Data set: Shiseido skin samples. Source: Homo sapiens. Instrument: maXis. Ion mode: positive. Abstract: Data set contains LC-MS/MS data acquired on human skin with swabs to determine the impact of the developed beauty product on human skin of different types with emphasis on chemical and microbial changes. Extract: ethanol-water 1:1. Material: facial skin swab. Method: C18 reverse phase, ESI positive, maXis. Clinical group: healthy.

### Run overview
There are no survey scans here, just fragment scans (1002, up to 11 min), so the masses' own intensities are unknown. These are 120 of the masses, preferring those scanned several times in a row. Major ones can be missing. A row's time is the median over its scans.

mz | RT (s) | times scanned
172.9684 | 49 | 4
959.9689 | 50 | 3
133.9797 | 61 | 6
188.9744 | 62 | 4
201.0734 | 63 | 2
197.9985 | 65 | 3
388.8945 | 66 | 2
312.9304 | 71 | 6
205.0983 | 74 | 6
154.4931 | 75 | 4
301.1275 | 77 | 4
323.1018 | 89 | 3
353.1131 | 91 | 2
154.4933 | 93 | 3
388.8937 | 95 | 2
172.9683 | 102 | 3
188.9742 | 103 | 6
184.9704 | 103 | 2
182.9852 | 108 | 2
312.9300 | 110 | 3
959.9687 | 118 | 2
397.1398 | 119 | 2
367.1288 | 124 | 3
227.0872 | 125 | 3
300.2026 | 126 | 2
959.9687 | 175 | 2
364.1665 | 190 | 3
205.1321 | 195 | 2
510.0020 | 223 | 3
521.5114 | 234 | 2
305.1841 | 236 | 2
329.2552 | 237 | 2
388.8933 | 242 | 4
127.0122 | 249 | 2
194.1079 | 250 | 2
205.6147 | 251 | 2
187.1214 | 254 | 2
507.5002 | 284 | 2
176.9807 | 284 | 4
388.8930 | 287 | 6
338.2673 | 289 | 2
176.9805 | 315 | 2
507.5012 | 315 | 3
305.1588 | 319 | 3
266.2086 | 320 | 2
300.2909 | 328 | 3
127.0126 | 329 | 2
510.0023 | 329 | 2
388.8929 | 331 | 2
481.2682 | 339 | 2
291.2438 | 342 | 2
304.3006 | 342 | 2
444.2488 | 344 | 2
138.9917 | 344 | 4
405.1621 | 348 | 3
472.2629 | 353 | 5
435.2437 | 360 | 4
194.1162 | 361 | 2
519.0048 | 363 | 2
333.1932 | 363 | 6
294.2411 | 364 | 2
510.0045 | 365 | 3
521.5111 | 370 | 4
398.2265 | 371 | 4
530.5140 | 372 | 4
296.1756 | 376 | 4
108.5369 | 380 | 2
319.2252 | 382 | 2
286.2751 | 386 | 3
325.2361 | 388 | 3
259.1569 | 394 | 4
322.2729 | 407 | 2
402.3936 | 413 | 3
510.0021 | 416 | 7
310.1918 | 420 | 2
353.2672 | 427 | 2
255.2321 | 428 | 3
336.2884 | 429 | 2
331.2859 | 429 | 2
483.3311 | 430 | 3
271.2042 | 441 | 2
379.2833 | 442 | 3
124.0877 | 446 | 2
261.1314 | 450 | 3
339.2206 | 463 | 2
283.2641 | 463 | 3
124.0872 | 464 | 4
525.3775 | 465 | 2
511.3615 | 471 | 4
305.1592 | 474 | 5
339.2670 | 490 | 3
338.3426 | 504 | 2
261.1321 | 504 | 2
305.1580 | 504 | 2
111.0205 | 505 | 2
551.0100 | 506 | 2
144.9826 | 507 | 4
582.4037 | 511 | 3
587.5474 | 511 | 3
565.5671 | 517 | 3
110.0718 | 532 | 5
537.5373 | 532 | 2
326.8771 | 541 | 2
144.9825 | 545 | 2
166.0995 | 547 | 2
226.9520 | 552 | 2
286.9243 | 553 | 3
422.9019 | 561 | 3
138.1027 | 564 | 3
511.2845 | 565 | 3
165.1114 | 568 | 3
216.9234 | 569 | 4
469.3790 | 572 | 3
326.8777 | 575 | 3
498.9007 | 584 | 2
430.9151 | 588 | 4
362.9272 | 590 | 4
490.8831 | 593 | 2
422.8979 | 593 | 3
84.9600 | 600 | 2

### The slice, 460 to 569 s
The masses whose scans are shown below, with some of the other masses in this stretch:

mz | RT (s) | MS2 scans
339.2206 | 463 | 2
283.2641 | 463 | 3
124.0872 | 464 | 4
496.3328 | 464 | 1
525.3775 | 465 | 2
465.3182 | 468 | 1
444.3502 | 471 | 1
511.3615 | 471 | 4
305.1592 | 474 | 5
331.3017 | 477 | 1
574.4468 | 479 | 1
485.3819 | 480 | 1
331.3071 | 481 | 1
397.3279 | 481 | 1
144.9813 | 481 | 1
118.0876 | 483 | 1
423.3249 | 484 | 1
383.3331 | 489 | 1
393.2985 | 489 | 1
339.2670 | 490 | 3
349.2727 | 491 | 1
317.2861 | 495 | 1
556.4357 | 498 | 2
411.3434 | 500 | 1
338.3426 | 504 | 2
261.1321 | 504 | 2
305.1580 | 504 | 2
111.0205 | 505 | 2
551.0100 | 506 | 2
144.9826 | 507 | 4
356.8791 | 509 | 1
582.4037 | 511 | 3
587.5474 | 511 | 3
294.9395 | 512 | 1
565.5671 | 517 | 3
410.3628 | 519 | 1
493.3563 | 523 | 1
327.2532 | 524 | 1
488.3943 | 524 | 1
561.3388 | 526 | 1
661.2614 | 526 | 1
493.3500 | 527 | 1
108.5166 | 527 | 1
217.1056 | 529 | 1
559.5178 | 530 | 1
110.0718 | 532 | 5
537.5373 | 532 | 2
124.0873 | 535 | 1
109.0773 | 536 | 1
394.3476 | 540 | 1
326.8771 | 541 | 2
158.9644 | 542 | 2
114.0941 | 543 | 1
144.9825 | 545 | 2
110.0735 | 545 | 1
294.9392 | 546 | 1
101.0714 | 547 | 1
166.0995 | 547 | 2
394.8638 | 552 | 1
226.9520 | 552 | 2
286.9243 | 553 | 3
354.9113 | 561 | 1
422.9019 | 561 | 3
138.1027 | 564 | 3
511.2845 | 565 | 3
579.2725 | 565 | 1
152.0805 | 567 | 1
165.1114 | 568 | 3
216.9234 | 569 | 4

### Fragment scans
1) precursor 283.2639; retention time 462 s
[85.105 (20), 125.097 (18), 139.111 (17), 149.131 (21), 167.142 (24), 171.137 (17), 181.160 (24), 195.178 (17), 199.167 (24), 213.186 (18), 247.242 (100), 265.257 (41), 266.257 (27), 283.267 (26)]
Ion C18H35O2+, likely [M+H]+ of C18H34O2; structure open.
Peaks: m/z 283.267 C18H35O2+ (precursor); m/z 247.242 C18H31+ (2 H2O lost); m/z 213.186 C13H25O2+ (C5H10 lost); m/z 199.167 C12H23O2+ (C6H12 lost); m/z 181.160 C12H21O+; m/z 171.137 C10H19O2+; m/z 167.142 C11H19O+; m/z 149.131 C11H17+; m/z 139.111 C9H15O+; m/z 125.097 C8H13O+

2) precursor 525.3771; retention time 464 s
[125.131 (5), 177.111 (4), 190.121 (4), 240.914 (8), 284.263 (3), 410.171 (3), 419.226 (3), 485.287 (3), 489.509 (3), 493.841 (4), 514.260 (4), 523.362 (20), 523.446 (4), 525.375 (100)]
Ion formula C28H54NaO7+; adduct and structure open. This scan alone may not settle the call.

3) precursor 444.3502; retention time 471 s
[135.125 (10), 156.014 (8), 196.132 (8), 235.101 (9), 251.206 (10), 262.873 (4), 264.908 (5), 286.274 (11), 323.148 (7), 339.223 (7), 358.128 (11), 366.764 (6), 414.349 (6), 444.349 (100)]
Ion formula probably C28H46NO3+. This scan alone may not settle the call.

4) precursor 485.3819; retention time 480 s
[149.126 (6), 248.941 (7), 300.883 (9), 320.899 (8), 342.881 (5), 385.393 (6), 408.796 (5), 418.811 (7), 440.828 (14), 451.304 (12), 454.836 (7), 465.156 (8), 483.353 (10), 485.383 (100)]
Ion formula probably C26H54NaO6+. Another ion of the same compound would help confirm this.

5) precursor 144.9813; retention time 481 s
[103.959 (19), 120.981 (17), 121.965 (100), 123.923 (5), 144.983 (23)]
Likely inorganic or metal-containing ion. This scan alone may not settle the call.

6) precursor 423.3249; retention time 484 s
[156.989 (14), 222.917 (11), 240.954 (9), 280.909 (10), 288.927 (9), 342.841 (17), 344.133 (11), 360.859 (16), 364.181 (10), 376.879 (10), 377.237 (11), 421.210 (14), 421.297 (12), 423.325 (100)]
Ion formula C27H44NaO2+; adduct and structure open. Another ion of the same compound would help confirm this. Much of the strong signal is not assigned to this ion.

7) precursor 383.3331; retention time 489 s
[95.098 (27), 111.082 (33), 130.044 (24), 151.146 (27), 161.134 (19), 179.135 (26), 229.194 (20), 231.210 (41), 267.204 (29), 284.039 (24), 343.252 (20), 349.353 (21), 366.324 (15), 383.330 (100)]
Ion formula probably C27H43O+. This scan alone may not settle the call.

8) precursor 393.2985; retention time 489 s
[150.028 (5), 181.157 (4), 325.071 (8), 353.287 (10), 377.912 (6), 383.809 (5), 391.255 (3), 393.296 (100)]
Ion formula C22H42NaO4+; adduct and structure open. Another ion of the same compound would help confirm this.

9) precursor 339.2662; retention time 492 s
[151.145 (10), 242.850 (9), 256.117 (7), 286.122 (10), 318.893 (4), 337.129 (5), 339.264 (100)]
Ion formula probably C22H36NaO+. Another ion of the same compound would help confirm this.

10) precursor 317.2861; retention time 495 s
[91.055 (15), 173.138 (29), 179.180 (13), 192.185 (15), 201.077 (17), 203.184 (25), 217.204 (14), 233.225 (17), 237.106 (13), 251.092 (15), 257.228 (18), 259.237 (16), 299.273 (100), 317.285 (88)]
Ion formula probably C22H37O+. This scan alone may not settle the call.

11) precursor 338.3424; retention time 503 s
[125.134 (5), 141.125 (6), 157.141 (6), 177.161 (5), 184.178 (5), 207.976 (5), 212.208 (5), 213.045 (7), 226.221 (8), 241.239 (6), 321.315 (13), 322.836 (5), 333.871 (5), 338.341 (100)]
Ion formula probably C22H44NO+.

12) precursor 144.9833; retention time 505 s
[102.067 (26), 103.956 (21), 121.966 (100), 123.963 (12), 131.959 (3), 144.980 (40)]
Ion formula probably C5H2N2NaS+. This scan alone may not settle the call. Much of the strong signal is not assigned to this ion.

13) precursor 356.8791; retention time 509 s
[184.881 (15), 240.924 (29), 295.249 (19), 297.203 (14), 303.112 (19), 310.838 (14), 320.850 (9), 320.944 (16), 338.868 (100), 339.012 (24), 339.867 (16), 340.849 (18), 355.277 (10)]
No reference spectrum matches. No confident formula. Losses from the precursor: H2O to 338.868, C2H6O to 310.838.

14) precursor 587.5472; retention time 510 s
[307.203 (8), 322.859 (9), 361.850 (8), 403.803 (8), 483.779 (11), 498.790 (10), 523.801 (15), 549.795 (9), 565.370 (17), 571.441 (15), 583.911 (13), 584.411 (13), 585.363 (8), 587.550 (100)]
Ion formula C36H72N2NaO2+; adduct and structure open. Another ion of the same compound would help confirm this.

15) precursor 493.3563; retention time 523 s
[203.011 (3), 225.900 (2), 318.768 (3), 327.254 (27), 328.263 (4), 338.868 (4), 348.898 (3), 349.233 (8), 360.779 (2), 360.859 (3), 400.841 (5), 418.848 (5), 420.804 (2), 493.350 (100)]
Ion formula probably C27H50NaO6+.
Peaks: m/z 493.350 C27H50NaO6+ (precursor); m/z 349.233 C19H34NaO4+

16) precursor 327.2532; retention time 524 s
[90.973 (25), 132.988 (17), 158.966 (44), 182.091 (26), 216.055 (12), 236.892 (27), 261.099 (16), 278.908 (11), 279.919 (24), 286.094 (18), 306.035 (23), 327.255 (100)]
Ion formula probably C19H35O4+. This scan alone may not settle the call. Much of the strong signal is not assigned to this ion.

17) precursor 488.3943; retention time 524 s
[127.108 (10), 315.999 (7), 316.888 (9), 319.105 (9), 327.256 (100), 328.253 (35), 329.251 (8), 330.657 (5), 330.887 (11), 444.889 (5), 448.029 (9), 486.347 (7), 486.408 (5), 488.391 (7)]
Ion formula probably C27H54NO6+.
Peaks: m/z 488.391 C27H54NO6+ (precursor); m/z 327.256 C19H35O4+

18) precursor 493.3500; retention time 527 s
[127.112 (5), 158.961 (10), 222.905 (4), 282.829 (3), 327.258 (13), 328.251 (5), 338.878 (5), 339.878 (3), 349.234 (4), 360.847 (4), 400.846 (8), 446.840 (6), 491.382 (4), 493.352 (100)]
Ion formula probably C27H50NaO6+.

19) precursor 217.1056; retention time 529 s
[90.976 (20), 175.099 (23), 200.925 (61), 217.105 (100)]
Likely inorganic or metal-containing ion. This scan alone may not settle the call.

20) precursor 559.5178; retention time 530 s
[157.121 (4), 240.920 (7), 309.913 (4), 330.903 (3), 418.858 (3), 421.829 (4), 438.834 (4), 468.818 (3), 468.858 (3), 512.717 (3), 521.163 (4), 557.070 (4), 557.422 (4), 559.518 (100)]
Ion formula probably C34H68N2NaO2+. Another ion of the same compound would help confirm this.

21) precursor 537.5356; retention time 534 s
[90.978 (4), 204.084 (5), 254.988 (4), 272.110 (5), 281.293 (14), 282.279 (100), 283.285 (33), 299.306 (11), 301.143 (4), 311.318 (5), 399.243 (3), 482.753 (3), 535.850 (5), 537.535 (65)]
[M+H]+ of C34H68N2O2; a weak lead is N-[2-(hexadecanoylamino)ethyl]hexadecanamide, CCCCCCCCCCCCCCCC(=O)NCCNC(=O)CCCCCCCCCCCCCCC or something close to it. Class: Fatty Acyls.
Peaks: m/z 537.535 C34H69N2O2+ (precursor); m/z 299.306 C18H39N2O+; m/z 282.279 C18H36NO+; m/z 281.293 C18H37N2+

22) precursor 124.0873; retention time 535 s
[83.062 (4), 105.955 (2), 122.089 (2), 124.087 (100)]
Ion formula probably C6H10N3+.
Peaks: m/z 124.087 C6H10N3+ (precursor); m/z 83.062 C4H7N2+ (C2H3N lost)

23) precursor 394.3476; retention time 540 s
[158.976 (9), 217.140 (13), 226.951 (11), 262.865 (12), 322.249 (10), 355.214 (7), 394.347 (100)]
Ion formula probably C28H44N+. This scan alone may not settle the call.

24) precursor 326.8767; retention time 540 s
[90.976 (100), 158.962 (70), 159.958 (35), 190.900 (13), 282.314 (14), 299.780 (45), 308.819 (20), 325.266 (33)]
Probably not a sample metabolite as such: salt cluster ion, C2H4O4Cl2F3Na3K+. This scan alone may not settle the call.

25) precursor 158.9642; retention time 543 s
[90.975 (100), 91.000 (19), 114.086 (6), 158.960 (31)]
Likely salt cluster ion. This scan alone may not settle the call.

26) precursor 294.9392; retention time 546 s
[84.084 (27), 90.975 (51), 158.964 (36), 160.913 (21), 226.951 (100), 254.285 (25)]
Likely salt cluster ion.

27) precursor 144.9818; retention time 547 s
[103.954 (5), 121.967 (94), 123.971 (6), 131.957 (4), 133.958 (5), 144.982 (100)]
Ion formula probably C5H2N2NaS+. This scan alone may not settle the call.

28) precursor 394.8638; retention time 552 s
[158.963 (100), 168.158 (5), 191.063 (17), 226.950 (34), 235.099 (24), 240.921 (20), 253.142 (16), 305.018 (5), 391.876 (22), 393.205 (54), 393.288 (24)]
Probably not a sample metabolite as such: salt cluster ion, C3H7O8Cl2Na5K+. This scan alone may not settle the call.

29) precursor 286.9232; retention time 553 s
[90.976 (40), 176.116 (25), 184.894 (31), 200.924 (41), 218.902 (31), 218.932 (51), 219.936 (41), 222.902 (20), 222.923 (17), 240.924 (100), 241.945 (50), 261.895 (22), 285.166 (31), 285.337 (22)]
Likely inorganic or metal-containing ion. This scan alone may not settle the call.

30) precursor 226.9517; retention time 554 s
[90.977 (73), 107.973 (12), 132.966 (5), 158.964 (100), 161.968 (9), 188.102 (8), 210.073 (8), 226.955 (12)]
Likely salt cluster ion. This scan alone may not settle the call.

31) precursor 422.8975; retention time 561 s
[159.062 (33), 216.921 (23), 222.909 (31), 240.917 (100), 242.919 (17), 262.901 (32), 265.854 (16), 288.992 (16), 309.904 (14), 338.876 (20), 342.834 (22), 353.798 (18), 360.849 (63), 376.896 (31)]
Likely inorganic or metal-containing ion. This scan alone may not settle the call.

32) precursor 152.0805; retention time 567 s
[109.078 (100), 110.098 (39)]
Ion formula probably C7H10N3O+. This scan alone may not settle the call.

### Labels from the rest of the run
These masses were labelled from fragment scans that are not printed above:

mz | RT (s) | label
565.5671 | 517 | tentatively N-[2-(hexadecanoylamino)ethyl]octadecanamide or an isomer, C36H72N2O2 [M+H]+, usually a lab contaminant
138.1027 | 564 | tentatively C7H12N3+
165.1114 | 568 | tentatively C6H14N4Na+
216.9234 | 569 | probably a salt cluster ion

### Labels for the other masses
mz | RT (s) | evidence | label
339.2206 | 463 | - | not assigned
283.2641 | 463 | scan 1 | probably C18H34O2 [M+H]+
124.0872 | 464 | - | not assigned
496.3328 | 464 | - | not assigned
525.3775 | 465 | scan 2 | probably C28H54NaO7+
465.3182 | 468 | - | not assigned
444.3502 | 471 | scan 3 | tentatively C28H46NO3+
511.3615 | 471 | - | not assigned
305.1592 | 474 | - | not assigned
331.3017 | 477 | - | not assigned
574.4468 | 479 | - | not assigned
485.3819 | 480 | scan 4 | tentatively C26H54NaO6+
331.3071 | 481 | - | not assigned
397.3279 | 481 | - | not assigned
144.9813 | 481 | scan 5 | probably an inorganic or metal-containing ion
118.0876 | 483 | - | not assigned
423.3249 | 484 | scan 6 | probably C27H44NaO2+ (the spectrum may be mixed)
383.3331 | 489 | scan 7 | tentatively C27H43O+
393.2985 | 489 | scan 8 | probably C22H42NaO4+
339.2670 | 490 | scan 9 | tentatively C22H36NaO+
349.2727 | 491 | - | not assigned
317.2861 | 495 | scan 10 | tentatively C22H37O+
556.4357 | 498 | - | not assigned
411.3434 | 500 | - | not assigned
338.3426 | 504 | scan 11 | tentatively C22H44NO+
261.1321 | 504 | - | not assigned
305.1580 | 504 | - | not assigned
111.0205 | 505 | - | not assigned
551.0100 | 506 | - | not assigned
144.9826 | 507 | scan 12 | tentatively C5H2N2NaS+ (the spectrum may be mixed)
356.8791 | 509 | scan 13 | not assigned
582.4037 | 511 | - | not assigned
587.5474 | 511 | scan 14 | probably C36H72N2NaO2+
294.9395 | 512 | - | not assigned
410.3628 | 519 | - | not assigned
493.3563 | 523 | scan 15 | tentatively C27H50NaO6+
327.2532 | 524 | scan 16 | tentatively C19H35O4+ (the spectrum may be mixed)
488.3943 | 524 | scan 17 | tentatively C27H54NO6+
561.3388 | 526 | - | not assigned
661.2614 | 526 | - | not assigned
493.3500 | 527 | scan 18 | tentatively C27H50NaO6+
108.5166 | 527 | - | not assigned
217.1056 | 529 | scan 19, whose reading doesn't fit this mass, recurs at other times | not assigned (perhaps background, or a peak's tail)
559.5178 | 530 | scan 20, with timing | probably [M+Na]+ of the molecule that gives 537.5373 (tentatively N-[2-(hexadecanoylamino)ethyl]hexadecanamide or an isomer), usually a lab contaminant
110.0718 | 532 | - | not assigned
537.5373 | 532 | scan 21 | tentatively N-[2-(hexadecanoylamino)ethyl]hexadecanamide or an isomer, C34H68N2O2 [M+H]+, usually a lab contaminant
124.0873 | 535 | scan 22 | tentatively C6H10N3+
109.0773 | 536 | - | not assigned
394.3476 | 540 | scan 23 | tentatively C28H44N+
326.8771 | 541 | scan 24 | probably a salt cluster ion
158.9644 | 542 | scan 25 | probably a salt cluster ion
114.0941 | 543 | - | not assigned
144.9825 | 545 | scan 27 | tentatively C5H2N2NaS+
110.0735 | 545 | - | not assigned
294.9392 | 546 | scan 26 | probably a salt cluster ion
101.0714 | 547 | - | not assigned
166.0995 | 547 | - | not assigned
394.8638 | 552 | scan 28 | probably a salt cluster ion
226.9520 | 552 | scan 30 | probably a salt cluster ion
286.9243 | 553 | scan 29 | probably an inorganic or metal-containing ion
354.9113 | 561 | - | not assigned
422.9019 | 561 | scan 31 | probably an inorganic or metal-containing ion
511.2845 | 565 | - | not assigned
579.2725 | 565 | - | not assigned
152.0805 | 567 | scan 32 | tentatively C7H10N3O+

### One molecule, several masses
- At 532 s, 2 masses probably come from one molecule, tentatively N-[2-(hexadecanoylamino)ethyl]hexadecanamide or an isomer (C34H68N2O2), usually a lab contaminant: 537.5373 [M+H]+ and 559.5178 [M+Na]+.